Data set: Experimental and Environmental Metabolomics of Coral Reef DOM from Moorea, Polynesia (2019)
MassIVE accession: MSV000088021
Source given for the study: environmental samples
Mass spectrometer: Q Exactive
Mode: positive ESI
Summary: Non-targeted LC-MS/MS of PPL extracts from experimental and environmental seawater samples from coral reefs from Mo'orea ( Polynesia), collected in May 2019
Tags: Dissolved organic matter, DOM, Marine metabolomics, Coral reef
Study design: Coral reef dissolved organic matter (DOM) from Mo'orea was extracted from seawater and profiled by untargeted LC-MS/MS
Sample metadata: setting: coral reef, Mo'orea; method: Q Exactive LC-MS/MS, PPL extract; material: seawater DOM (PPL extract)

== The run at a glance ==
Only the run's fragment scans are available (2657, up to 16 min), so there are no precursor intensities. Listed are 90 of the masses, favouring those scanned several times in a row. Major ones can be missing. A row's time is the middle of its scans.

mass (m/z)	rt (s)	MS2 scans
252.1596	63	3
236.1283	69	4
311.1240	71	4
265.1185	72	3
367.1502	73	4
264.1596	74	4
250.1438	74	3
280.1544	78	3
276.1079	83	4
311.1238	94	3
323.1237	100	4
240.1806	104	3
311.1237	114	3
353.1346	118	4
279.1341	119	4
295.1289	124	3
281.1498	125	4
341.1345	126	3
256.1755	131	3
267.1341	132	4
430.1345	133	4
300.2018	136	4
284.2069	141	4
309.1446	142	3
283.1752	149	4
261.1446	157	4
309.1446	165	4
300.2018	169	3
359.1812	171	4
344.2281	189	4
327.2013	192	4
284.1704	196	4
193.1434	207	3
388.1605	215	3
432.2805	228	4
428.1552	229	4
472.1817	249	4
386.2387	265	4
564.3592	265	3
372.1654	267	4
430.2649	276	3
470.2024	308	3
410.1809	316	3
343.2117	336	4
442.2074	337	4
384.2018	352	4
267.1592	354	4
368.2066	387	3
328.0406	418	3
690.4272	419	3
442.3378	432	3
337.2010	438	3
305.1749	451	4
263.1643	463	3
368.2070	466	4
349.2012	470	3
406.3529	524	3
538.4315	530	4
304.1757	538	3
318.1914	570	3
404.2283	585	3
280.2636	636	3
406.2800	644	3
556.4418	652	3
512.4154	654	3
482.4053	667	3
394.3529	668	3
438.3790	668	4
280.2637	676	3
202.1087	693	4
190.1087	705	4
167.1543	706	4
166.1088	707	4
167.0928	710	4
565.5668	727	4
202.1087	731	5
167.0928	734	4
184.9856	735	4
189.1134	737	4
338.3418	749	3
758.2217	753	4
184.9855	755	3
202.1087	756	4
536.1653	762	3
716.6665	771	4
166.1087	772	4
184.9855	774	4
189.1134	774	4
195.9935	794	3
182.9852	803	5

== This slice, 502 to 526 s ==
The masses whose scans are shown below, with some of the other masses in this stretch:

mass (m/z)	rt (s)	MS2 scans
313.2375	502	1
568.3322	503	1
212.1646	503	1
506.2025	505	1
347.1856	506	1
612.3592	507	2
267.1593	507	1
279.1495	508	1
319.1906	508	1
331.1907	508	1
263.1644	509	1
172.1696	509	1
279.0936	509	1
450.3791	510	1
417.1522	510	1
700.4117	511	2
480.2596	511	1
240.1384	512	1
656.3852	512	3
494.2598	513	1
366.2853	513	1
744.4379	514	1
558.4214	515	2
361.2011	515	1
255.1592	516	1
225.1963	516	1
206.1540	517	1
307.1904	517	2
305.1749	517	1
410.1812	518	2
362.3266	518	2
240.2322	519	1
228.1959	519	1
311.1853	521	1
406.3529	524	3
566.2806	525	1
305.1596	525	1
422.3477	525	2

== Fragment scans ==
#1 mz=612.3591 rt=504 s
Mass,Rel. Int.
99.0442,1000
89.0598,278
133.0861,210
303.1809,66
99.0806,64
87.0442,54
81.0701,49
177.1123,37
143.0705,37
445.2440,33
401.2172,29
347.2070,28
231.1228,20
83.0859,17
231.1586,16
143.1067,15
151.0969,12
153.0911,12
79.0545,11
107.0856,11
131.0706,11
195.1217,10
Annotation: Likely formula C28H50O13 ([M+NH4]+, ion C28H54NO13+). Confidence 0.98. Likely class: Carboxylic acids and derivatives.

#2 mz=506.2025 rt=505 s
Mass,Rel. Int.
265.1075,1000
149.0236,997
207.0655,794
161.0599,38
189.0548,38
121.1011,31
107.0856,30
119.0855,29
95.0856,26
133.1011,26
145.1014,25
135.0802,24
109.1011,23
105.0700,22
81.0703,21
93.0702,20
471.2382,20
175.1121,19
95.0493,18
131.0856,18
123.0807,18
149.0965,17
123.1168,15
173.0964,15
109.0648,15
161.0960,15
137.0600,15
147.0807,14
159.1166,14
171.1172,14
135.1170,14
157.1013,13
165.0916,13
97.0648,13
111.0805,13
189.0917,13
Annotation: Likely formula C25H28O10 ([M+NH4]+, ion C25H32NO10+). Confidence 0.94. Likely class: Carboxylic acids and derivatives.
Structure candidates for C25H28O10 [M+NH4]+, most likely first:
  CC(O)COC(=O)c1ccc(C(=O)OCC(C)OC(=O)c2ccc(C(=O)OCC(C)O)cc2)cc1: 0.06
  CC(O)COC(=O)c1ccccc1C(=O)OCC(C)OC(=O)c1ccccc1C(=O)OCC(C)O (in silico): 0.04
  not listed: 0.90

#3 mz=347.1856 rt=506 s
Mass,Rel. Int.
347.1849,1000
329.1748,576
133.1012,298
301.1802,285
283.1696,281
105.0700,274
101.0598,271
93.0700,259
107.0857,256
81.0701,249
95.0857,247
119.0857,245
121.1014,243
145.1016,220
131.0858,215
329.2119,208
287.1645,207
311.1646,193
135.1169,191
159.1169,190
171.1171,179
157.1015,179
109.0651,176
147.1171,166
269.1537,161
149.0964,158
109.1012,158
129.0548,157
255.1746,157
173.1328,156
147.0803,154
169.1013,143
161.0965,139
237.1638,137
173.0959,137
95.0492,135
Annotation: Composition C20H27O5+; not identified further. Confidence 1.00.

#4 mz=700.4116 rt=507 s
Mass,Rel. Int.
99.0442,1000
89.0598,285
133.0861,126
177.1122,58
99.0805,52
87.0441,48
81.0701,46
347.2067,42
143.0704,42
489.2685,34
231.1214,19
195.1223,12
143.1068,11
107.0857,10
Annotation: Likely formula C32H58O15 ([M+NH4]+, ion C32H62NO15+). Confidence 0.99. Likely class: Carboxylic acids and derivatives.

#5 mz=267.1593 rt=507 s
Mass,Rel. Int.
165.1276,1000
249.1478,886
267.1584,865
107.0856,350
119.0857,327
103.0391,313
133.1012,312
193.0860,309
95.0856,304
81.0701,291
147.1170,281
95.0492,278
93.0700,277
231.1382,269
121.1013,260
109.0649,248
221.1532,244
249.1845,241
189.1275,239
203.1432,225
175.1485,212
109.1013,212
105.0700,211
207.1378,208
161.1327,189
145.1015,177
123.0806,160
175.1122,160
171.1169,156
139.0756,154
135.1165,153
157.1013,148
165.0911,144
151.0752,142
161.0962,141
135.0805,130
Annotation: Composition C15H23O4+; not identified further. Confidence 1.00.

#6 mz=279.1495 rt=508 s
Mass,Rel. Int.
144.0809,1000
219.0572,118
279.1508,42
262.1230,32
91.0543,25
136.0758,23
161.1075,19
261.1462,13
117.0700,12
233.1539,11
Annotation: Tentatively N-[2-(1H-indol-3-yl)ethyl]-2-phenylacetamide, O=C(Cc1ccccc1)NCCc1c[nH]c2ccccc12 (C18H18N2O, [M+H]+). Confidence 0.64.
Structure candidates for C18H18N2O [M+H]+, most likely first:
  N-[2-(1H-indol-3-yl)ethyl]-2-phenylacetamide, O=C(Cc1ccccc1)NCCc1c[nH]c2ccccc12: 0.64
  not listed: 0.36

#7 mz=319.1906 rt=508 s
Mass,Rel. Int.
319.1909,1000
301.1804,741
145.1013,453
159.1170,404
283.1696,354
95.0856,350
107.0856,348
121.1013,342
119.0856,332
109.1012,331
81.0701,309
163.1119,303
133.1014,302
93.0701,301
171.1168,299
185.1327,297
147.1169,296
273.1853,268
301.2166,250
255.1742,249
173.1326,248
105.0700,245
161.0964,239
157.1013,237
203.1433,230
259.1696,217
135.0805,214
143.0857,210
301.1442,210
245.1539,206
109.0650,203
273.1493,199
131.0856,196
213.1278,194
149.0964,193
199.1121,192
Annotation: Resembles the [M+H]+ spectrum of parthenolide (C=C1C(=O)OC2C1CCC(C)=CCCC1(C)OC21, m/z 249.1485); the precursor differs by +C4H6O. That gives C19H26O4 ([M+H]+). The formula is firmer than the structure.

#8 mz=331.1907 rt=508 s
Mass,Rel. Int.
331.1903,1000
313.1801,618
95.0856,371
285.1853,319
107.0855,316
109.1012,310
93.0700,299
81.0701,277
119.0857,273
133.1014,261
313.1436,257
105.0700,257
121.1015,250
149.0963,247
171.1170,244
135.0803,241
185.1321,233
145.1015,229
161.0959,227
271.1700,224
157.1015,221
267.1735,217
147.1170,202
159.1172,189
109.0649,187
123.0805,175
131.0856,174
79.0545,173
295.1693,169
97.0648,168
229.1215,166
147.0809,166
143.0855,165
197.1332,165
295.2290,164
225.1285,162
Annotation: Composition C20H27O4+; not identified further. Confidence 1.00.

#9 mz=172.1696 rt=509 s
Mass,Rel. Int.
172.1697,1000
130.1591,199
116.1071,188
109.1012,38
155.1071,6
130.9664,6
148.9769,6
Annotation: Likely formula C10H21NO ([M+H]+, ion C10H22NO+). Confidence 0.98. Likely class: Carboxylic acids and derivatives.
Structure candidates for C10H21NO [M+H]+, most likely first:
  N,N-Dibutylacetamide, CCCCN(CCCC)C(C)=O: 0.17
  not listed: 0.83

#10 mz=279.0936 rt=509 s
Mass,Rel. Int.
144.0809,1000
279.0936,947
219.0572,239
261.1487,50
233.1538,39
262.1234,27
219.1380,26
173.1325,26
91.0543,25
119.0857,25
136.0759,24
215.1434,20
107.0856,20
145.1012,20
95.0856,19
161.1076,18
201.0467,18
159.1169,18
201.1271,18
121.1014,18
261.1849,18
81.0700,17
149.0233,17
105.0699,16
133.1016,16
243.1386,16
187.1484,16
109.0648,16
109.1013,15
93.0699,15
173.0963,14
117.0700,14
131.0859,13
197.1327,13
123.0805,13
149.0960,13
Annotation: Best ion formula, uncertain: C18H16OP+. Much of the strong signal is not assigned to this ion.

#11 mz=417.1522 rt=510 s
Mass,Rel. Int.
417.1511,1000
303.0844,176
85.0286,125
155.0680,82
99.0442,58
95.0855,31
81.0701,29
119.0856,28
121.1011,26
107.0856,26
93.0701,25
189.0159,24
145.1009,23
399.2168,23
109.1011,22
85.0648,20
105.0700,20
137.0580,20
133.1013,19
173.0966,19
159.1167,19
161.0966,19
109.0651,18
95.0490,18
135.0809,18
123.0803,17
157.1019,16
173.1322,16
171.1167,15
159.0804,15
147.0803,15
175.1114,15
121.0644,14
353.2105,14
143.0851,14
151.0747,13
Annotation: Likely formula C20H26O8 ([M+Na]+, ion C20H26NaO8+). Confidence 0.81.
Structure candidates for C20H26O8 [M+Na]+, most likely first:
  6-[2-(5-carboxypentoxycarbonyl)benzoyl]oxyhexanoic acid, O=C(O)CCCCCOC(=O)c1ccccc1C(=O)OCCCCCC(=O)O: 0.20
  not listed: 0.80

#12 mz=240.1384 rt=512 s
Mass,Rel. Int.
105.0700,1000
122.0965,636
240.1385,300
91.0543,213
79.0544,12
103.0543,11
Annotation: Likely 2-phenyl-N-(2-phenylethyl)acetamide, O=C(Cc1ccccc1)NCCc1ccccc1 (C16H17NO, [M+H]+). Confidence 0.72.
Structure candidates for C16H17NO [M+H]+, most likely first:
  2-phenyl-N-(2-phenylethyl)acetamide, O=C(Cc1ccccc1)NCCc1ccccc1: 0.72
  not listed: 0.28

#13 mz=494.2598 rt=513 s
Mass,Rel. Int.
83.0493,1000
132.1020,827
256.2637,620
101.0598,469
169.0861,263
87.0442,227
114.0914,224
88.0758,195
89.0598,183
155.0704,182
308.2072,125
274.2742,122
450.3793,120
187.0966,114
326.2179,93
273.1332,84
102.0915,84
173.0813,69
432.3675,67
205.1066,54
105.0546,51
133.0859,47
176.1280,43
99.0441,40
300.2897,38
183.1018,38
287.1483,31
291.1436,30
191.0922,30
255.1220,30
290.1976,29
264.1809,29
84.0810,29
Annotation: Composition C22H40NO11+; not identified further. Confidence 0.99.

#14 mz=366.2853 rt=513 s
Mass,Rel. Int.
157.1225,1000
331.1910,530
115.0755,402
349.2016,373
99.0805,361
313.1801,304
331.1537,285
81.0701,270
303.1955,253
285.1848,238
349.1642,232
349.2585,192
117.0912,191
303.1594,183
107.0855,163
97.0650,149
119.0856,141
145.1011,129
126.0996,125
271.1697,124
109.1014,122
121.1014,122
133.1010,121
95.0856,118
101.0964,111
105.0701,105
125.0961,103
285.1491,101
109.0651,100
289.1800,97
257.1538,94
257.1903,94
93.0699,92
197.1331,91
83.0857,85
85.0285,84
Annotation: Precursor loses NH3 to 349.2585. Likely formula C18H36O6 ([M+NH4]+, ion C18H40NO6+). Confidence 0.81.

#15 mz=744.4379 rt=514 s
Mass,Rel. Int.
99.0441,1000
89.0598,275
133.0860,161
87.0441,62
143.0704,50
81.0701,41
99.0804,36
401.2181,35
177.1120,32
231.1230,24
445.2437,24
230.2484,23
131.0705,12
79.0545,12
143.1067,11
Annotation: Likely formula C34H62O16 ([M+NH4]+, ion C34H66NO16+). Confidence 0.99.

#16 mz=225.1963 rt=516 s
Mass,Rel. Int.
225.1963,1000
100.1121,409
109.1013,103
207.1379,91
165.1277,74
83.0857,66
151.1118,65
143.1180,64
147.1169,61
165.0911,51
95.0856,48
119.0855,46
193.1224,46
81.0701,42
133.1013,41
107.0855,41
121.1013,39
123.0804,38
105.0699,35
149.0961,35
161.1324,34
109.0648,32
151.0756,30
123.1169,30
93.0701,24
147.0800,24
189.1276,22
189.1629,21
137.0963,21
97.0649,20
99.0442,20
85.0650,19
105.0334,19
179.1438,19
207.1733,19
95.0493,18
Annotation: Tentatively Dicyclohexylurea, O=C(NC1CCCCC1)NC1CCCCC1 (C13H24N2O, [M+H]+). Confidence 0.70.
Structure candidates for C13H24N2O [M+H]+, most likely first:
  Dicyclohexylurea, O=C(NC1CCCCC1)NC1CCCCC1: 0.70
  not listed: 0.30

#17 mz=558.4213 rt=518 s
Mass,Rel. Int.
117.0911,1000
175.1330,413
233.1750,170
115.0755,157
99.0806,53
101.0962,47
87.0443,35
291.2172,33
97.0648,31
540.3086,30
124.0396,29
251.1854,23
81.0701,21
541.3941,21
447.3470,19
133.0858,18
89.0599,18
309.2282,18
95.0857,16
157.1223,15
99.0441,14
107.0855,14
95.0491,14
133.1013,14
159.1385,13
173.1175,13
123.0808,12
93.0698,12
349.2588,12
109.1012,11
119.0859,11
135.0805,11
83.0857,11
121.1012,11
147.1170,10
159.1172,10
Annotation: Tentatively PPG (9), CC(O)COC(C)COC(C)COC(C)COC(C)COC(C)COC(C)COC(C)COC(C)CO (C27H56O10, [M+NH4]+). Confidence 0.67. Likely class: Organooxygen compounds.
Structure candidates for C27H56O10 [M+NH4]+, most likely first:
  PPG (9), CC(O)COC(C)COC(C)COC(C)COC(C)COC(C)COC(C)COC(C)COC(C)CO: 0.67
  not listed: 0.33

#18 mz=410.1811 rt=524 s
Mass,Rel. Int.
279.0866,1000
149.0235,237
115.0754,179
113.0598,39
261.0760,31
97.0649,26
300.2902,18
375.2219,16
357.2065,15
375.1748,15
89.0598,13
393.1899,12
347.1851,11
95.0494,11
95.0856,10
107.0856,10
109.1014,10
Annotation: Likely formula C20H24O8 ([M+NH4]+, ion C20H28NO8+). Confidence 0.83.

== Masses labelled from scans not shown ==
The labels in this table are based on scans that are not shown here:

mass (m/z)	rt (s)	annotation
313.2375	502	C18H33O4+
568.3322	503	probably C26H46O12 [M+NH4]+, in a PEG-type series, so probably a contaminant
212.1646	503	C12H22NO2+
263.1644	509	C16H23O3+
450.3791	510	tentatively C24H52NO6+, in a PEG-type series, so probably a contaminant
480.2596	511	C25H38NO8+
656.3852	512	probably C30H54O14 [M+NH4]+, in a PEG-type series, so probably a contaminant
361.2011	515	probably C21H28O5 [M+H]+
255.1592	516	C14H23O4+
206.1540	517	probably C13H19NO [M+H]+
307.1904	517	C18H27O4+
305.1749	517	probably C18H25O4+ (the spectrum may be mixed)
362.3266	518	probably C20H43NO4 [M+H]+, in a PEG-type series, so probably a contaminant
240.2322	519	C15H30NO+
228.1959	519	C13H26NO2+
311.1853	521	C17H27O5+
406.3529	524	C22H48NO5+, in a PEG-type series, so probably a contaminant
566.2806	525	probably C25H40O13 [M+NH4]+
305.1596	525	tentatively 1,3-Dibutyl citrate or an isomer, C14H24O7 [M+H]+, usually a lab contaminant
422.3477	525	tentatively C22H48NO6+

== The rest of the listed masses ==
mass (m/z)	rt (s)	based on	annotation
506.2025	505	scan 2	probably C25H28O10 [M+NH4]+
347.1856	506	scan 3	C20H27O5+
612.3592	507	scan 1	probably C28H50O13 [M+NH4]+, in a PEG-type series, so probably a contaminant
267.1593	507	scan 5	C15H23O4+
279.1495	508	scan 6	tentatively N-[2-(1H-indol-3-yl)ethyl]-2-phenylacetamide, C18H18N2O [M+H]+
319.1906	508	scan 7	probably C19H26O4 [M+H]+
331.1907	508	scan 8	C20H27O4+
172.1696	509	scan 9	probably C10H21NO [M+H]+
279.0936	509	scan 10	tentatively C18H16OP+ (the spectrum may be mixed)
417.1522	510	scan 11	probably C20H26O8 [M+Na]+
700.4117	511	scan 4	probably C32H58O15 [M+NH4]+, in a PEG-type series, so probably a contaminant
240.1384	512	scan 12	likely 2-phenyl-N-(2-phenylethyl)acetamide, C16H17NO [M+H]+
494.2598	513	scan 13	C22H40NO11+
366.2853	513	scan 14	probably C18H36O6 [M+NH4]+
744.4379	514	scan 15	probably C34H62O16 [M+NH4]+, in a PEG-type series, so probably a contaminant
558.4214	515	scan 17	tentatively PPG (9), C27H56O10 [M+NH4]+, usually a lab contaminant
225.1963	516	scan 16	tentatively Dicyclohexylurea, C13H24N2O [M+H]+, usually a lab contaminant
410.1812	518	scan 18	probably C20H24O8 [M+NH4]+